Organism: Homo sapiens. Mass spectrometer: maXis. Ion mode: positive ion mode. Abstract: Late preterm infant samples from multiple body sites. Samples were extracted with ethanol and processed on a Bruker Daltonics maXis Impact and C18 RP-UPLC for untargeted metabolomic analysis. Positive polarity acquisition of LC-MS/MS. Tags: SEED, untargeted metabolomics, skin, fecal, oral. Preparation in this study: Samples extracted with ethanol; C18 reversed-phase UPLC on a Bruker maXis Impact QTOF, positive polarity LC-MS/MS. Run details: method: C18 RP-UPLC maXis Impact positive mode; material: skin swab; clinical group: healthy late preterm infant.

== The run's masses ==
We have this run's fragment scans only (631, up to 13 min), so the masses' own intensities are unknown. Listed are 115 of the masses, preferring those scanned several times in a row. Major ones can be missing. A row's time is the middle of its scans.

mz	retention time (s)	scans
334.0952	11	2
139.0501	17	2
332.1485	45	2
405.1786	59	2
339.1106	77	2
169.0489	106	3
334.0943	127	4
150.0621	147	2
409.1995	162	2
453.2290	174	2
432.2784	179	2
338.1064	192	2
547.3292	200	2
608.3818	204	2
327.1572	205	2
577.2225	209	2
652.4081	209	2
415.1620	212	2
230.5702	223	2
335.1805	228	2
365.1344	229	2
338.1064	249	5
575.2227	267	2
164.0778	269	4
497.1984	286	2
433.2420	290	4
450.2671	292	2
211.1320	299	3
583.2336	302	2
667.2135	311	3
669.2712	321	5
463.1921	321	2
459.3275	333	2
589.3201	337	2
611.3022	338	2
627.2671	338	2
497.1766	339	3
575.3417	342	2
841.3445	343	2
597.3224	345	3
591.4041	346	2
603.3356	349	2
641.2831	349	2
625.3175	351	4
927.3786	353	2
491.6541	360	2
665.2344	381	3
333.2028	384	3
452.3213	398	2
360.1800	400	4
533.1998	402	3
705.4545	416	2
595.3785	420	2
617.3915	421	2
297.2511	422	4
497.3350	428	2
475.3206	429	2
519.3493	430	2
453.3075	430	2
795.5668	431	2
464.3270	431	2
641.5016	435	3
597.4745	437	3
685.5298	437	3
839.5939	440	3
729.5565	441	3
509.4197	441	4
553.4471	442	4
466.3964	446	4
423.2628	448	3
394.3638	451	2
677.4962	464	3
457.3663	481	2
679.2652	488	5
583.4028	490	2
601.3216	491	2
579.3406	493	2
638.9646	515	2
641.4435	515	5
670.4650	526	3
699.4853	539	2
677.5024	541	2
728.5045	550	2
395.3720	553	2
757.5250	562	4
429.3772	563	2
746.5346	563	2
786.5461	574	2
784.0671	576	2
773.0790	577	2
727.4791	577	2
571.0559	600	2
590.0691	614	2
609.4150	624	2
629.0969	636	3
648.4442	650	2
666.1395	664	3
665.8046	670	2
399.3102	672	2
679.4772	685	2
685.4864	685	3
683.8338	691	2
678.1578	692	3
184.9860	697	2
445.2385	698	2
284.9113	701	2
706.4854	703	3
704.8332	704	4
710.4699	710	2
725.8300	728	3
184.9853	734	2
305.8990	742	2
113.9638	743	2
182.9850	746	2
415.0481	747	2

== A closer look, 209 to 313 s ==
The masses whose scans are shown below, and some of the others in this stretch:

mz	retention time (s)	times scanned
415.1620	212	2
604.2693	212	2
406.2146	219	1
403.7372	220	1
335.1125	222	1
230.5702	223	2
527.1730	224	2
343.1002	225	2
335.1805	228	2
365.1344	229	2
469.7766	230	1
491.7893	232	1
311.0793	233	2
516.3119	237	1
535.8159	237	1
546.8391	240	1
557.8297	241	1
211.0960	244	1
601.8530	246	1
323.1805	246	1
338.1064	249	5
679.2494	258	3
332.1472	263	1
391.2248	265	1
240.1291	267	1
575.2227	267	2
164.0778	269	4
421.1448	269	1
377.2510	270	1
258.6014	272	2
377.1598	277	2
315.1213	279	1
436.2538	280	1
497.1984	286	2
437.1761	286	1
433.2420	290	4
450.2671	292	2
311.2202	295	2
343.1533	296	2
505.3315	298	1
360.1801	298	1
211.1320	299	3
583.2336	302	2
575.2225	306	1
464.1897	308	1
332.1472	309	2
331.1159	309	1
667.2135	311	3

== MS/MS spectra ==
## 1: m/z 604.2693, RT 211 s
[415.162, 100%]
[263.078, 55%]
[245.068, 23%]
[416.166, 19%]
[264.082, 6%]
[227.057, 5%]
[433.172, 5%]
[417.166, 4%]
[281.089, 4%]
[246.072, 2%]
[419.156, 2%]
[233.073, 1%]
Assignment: C30H39N5NaO7+; most likely C30H39N5O7 as [M+Na]+. No structure assigned. Another ion of the same compound would help confirm this. Confidence 0.73.

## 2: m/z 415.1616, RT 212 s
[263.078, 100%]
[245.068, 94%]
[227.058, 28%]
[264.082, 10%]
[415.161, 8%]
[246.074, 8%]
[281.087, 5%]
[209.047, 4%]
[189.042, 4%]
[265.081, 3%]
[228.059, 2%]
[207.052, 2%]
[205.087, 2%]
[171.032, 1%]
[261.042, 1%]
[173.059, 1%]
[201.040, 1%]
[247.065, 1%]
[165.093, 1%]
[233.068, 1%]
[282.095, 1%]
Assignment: Tentative composition C19H27O10+. May be an in-source fragment. Confidence 0.61.
Annotated peaks: 209.047 = C10H9O5+ | 227.058 = C10H11O6+ | 245.068 = C10H13O7+ | 263.078 = C10H15O8+ | 281.087 = C10H17O9+ | 415.161 = precursor

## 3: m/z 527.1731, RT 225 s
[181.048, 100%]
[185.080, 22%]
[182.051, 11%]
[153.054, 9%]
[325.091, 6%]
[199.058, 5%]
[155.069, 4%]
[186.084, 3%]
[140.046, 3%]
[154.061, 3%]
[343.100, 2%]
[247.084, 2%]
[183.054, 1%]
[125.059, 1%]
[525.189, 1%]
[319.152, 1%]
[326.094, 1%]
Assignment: [M+H]+ of C24H30O13; a weak lead is COc1cc(C(=O)OCC2OC(Oc3cc(OC)c(OC)c(OC)c3)C(O)C(O)C2O)cc(OC)c1O or something close to it. Confidence 0.53. Class: Tannins.
Structure candidates for C24H30O13 [M+H]+, most likely first: 0.12 COc1cc(C(=O)OCC2OC(Oc3cc(OC)c(OC)c(OC)c3)C(O)C(O)C2O)cc(OC)c1O | 0.04 COc1cc(OC)c(OC2OC(COC(=O)c3cc(OC)c(O)c(OC)c3)C(O)C(O)C2O)c(OC)c1 (in silico) | 0.84 something else
Annotated peaks: 153.054 = C8H9O3+ | 155.069 = C8H11O3+ | 181.048 = C9H9O4+ | 185.080 = C9H13O4+ | 199.058 = C9H11O5+ | 325.091 = C15H17O8+

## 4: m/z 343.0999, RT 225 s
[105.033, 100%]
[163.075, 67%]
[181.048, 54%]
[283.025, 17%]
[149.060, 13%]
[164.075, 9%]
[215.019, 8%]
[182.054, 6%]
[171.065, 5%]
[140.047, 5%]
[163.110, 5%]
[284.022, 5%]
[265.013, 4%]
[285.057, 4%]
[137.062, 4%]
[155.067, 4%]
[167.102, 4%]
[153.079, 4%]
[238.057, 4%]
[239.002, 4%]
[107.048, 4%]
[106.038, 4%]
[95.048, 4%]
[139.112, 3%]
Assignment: C15H19O9+; most likely C15H20O10 as [M+H-H2O]+. No structure assigned. A better scan would help confirm this. Confidence 0.75.
Structure candidates for C15H20O10 [M+H-H2O]+, most likely first: 0.24 COc1cc(C(=O)OCC2OC(O)C(O)C(O)C2O)cc(OC)c1O | 0.07 Benzoic acid + 1O, 2MeO, O-Hex, COc1cc(C(=O)OC2OC(CO)C(O)C(O)C2O)cc(OC)c1O | 0.04 COc1cc(C(=O)OC2C(O)OC(CO)C(O)C2O)cc(OC)c1O | 0.03 COc1cc(C(=O)OC2C(O)C(O)OC(CO)C2O)cc(OC)c1O (in silico) | 0.62 something else
Annotated peaks: 105.033 = C7H5O+ | 137.062 = C8H9O2+ | 149.060 = C9H9O2+ | 163.075 = C10H11O2+ | 163.110 = C11H15O+ | 171.065 = C8H11O4+ | 181.048 = C9H9O4+ | 215.019 = C8H7O7+

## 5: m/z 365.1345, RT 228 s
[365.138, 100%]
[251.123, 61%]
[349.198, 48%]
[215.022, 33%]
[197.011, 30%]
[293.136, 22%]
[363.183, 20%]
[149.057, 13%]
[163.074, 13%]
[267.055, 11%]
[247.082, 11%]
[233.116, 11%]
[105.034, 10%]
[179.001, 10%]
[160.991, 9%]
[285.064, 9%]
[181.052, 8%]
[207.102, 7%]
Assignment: Tentative composition C20H22NaO5+. A better scan would help confirm this.

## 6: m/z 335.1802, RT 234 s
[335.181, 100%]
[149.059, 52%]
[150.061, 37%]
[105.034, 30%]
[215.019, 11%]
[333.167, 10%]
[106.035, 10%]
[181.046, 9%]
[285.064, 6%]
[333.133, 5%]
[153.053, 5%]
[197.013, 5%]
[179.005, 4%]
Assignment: Tentative composition C17H28NaO5+. Another ion of the same compound would help confirm this. Confidence 0.75.
Annotated peaks: 105.034 = C7H5O+ | 181.046 = C7H10NaO4+ | 335.181 = precursor

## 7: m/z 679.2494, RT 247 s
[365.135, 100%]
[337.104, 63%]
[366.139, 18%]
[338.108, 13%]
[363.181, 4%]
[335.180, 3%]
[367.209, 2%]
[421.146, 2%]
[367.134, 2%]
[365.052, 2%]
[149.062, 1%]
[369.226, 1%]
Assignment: Ranked ion formulas (unconfirmed): C29H43O18+ 0.20. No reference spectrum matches.

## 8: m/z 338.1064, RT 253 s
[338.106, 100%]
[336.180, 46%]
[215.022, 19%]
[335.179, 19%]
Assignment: Tentative composition C18H18NaO5+. What was isolated is the M+1 isotope of that ion.

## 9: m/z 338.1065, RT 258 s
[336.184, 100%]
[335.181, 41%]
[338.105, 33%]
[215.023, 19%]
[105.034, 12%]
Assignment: Tentative composition C18H18NaO5+. What was isolated is the M+1 isotope of that ion.

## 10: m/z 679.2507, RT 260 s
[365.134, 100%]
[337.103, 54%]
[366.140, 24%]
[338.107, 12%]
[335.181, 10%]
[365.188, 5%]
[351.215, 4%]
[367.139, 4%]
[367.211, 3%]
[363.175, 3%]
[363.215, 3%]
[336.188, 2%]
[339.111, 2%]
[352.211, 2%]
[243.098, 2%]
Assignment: Ranked ion formulas (unconfirmed): C29H43O18+ 0.10. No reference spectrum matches.

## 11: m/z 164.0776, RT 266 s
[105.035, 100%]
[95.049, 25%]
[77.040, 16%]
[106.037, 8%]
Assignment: The ion is C10H11O2+. What was isolated is the M+1 isotope of that ion. Confidence 0.95.

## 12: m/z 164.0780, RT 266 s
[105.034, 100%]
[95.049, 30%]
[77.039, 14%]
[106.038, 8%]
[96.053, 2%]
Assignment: The ion is C10H11O2+. What was isolated is the M+1 isotope of that ion. Confidence 0.96.

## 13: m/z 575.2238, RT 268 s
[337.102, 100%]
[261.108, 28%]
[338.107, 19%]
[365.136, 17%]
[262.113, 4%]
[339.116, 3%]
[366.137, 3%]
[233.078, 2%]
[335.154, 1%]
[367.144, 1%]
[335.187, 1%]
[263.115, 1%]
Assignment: Tentative composition C31H36NaO9+. Confidence 0.60.
Annotated peaks: 261.108 = C13H18NaO4+ | 337.102 = C18H18NaO5+

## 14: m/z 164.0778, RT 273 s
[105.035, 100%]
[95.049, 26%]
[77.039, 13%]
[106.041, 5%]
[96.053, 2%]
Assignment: The ion is C10H11O2+. What was isolated is the M+1 isotope of that ion. Confidence 0.95.

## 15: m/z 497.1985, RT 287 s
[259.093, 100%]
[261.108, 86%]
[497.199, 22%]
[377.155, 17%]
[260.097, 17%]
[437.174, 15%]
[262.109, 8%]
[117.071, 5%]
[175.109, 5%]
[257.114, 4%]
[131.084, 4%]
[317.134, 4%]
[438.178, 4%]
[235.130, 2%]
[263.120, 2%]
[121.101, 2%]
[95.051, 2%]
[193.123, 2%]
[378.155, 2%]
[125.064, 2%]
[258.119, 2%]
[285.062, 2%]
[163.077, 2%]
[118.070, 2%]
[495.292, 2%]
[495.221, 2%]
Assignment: C22H34NaO11+; most likely C22H34O11 as [M+Na]+. No structure assigned. A better scan would help confirm this. Confidence 0.91.
Annotated peaks: 117.071 = C9H9+ | 175.109 = C10H16NaO+ | 257.114 = C14H18NaO3+ | 259.093 = C13H16NaO4+ | 261.108 = C13H18NaO4+ | 317.134 = C16H22NaO5+ | 377.155 = C18H26NaO7+ | 497.199 = precursor

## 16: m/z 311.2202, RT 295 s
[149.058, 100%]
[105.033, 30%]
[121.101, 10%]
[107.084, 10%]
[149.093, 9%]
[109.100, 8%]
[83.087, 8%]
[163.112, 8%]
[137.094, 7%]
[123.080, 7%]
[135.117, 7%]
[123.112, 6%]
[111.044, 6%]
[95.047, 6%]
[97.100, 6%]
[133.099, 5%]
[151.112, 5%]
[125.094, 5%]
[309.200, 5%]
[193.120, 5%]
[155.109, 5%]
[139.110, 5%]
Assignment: Tentative composition C18H31O4+. Confidence 0.52.
Annotated peaks: 83.087 = C6H11+ | 97.100 = C7H13+ | 105.033 = C7H5O+ | 109.100 = C8H13+ | 111.044 = C6H7O2+ | 121.101 = C9H13+ | 123.080 = C8H11O+ | 135.117 = C10H15+ | 137.094 = C9H13O+ | 149.058 = C9H9O2+ | 151.112 = C10H15O+ | 163.112 = C11H15O+

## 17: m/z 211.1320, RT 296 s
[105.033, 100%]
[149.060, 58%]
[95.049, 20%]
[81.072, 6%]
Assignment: C12H19O3+; most likely C12H18O3 as [M+H]+. No structure assigned. Confidence 0.98.
Structure candidates for C12H18O3 [M+H]+, most likely first: 0.13 2,2-diethoxyethoxybenzene, CCOC(COc1ccccc1)OCC | 0.03 [diethoxy(methoxy)methyl]benzene, CCOC(OC)(OCC)c1ccccc1 | 0.84 something else
Annotated peaks: 95.049 = C6H7O+ | 105.033 = C7H5O+ | 149.060 = C9H9O2+

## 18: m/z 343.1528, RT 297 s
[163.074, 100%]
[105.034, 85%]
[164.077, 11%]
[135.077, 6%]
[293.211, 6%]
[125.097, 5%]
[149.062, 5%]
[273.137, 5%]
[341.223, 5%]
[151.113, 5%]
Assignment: [M+H]+ of C20H22O5; best candidate, uncertain: Di(propylene glycol) dibenzoate, CC(COCC(C)OC(=O)c1ccccc1)OC(=O)c1ccccc1. Confidence 0.60.
Structure candidates for C20H22O5 [M+H]+, most likely first: 0.60 Di(propylene glycol) dibenzoate, CC(COCC(C)OC(=O)c1ccccc1)OC(=O)c1ccccc1 | 0.11 2-(2-benzoyloxypropoxy)propyl benzoate, CC(COC(=O)c1ccccc1)OCC(C)OC(=O)c1ccccc1 | 0.10 3-(3-benzoyloxypropoxy)propyl benzoate, O=C(OCCCOCCCOC(=O)c1ccccc1)c1ccccc1 | 0.09 2-(1-benzoyloxypropan-2-yloxy)propyl benzoate, CC(COC(=O)c1ccccc1)OC(C)COC(=O)c1ccccc1 | 0.10 something else
Annotated peaks: 105.034 = C7H5O+ | 125.097 = C8H13O+ | 149.062 = C9H9O2+ | 151.113 = C10H15O+ | 163.074 = C10H11O2+

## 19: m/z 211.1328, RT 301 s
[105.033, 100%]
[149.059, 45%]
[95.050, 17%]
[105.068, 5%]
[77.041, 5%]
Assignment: C12H19O3+; most likely C12H18O3 as [M+H]+. No structure assigned. Confidence 0.98.
Structure candidates for C12H18O3 [M+H]+, most likely first: 0.13 2,2-diethoxyethoxybenzene, CCOC(COc1ccccc1)OCC | 0.03 [diethoxy(methoxy)methyl]benzene, CCOC(OC)(OCC)c1ccccc1 | 0.84 something else
Annotated peaks: 95.050 = C6H7O+ | 105.033 = C7H5O+ | 149.059 = C9H9O2+

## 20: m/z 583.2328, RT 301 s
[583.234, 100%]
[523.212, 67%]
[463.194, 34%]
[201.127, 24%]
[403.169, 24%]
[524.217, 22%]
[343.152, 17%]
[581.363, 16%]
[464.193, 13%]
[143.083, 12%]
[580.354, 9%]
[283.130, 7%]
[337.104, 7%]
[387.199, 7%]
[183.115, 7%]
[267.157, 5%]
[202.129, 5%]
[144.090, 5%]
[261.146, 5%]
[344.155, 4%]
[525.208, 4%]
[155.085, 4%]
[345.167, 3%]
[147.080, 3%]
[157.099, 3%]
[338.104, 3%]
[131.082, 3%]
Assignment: Tentative composition C26H40NaO13+. Confidence 0.58.
Annotated peaks: 283.130 = C16H20NaO3+ | 343.152 = C18H24NaO5+ | 403.169 = C20H28NaO7+ | 523.212 = C24H36NaO11+ | 583.234 = precursor

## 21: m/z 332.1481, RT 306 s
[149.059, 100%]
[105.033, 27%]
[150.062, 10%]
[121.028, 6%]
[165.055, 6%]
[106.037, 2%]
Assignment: Diethylene glycol dibenzoate, O=C(OCCOCCOC(=O)c1ccccc1)c1ccccc1; C18H18O5, [M+NH4]+. No standard was run. Confidence 0.97. Class: Benzene and substituted derivatives.
Structure candidates for C18H18O5 [M+NH4]+, most likely first: 0.97 Diethylene glycol dibenzoate, O=C(OCCOCCOC(=O)c1ccccc1)c1ccccc1 | 0.03 something else
Annotated peaks: 105.033 = C7H5O+ benzoyl | 121.028 = C7H5O2+ | 149.059 = C9H9O2+ | 165.055 = C9H9O3+

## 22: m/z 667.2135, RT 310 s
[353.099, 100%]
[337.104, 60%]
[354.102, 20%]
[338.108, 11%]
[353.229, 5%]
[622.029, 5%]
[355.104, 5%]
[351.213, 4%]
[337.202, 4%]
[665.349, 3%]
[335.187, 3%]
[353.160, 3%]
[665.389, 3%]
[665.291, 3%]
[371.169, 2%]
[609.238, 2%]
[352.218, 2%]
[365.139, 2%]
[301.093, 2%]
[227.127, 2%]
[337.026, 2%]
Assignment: Ranked ion formulas (unconfirmed): C27H39O19+ 0.11. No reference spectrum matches.

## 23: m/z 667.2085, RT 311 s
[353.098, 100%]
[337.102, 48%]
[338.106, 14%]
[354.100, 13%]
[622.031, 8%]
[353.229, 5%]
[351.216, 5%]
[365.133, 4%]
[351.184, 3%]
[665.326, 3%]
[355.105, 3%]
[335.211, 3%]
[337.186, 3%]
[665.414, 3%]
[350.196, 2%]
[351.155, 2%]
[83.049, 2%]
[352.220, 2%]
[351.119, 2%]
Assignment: Ranked ion formulas (unconfirmed): C31H41O12P2+ 0.21. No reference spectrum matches.

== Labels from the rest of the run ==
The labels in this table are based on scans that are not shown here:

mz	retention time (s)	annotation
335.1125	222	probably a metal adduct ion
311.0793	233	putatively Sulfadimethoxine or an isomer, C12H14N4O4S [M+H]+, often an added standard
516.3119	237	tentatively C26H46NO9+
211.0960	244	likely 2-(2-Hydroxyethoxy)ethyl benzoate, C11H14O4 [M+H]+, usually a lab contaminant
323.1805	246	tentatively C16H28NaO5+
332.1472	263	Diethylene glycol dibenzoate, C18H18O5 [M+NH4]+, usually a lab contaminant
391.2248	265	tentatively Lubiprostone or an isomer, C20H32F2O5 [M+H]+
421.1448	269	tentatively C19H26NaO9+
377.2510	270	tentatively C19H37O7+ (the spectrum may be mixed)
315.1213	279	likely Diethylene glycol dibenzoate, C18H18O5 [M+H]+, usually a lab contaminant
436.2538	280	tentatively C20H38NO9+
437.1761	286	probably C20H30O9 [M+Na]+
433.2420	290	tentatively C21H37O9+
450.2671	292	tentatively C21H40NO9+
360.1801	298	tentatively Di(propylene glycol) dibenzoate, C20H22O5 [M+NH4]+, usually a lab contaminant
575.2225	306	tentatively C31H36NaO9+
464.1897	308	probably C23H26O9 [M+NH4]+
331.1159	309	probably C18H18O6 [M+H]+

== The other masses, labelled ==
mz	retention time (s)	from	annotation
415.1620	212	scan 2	tentatively C19H27O10+
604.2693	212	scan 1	probably C30H39N5O7 [M+Na]+
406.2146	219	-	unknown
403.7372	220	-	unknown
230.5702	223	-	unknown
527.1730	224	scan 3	tentatively COc1cc(C(=O)OCC2OC(Oc3cc(OC)c(OC)c(OC)c3)C(O)C(O)C2O)cc(OC)c1O or an isomer, C24H30O13 [M+H]+
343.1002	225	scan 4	probably C15H20O10 [M+H-H2O]+
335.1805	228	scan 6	tentatively C17H28NaO5+
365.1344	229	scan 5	tentatively C20H22NaO5+
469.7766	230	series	likely an ethoxylated polymer, in a series with steps of C2H4O
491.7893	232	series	likely an ethoxylated polymer, in a series with steps of C2H4O
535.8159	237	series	likely an ethoxylated polymer, in a series with steps of C2H4O
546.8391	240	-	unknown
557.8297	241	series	likely an ethoxylated polymer, in a series with steps of C2H4O
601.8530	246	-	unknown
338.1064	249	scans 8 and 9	perhaps an isotope peak of C18H18NaO5+
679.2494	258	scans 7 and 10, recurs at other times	unknown (perhaps background, or a peak's tail)
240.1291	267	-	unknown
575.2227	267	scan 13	tentatively C31H36NaO9+
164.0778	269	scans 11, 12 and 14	perhaps an isotope peak of C10H11O2+
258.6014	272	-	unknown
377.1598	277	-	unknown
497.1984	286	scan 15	probably C22H34O11 [M+Na]+
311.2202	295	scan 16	tentatively C18H31O4+
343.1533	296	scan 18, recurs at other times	tentatively Di(propylene glycol) dibenzoate, C20H22O5 [M+H]+, usually a lab contaminant (perhaps background, or a peak's tail)
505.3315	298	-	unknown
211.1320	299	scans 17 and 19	probably C12H18O3 [M+H]+
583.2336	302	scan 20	tentatively C26H40NaO13+
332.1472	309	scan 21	Diethylene glycol dibenzoate, C18H18O5 [M+NH4]+, usually a lab contaminant
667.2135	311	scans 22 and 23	unknown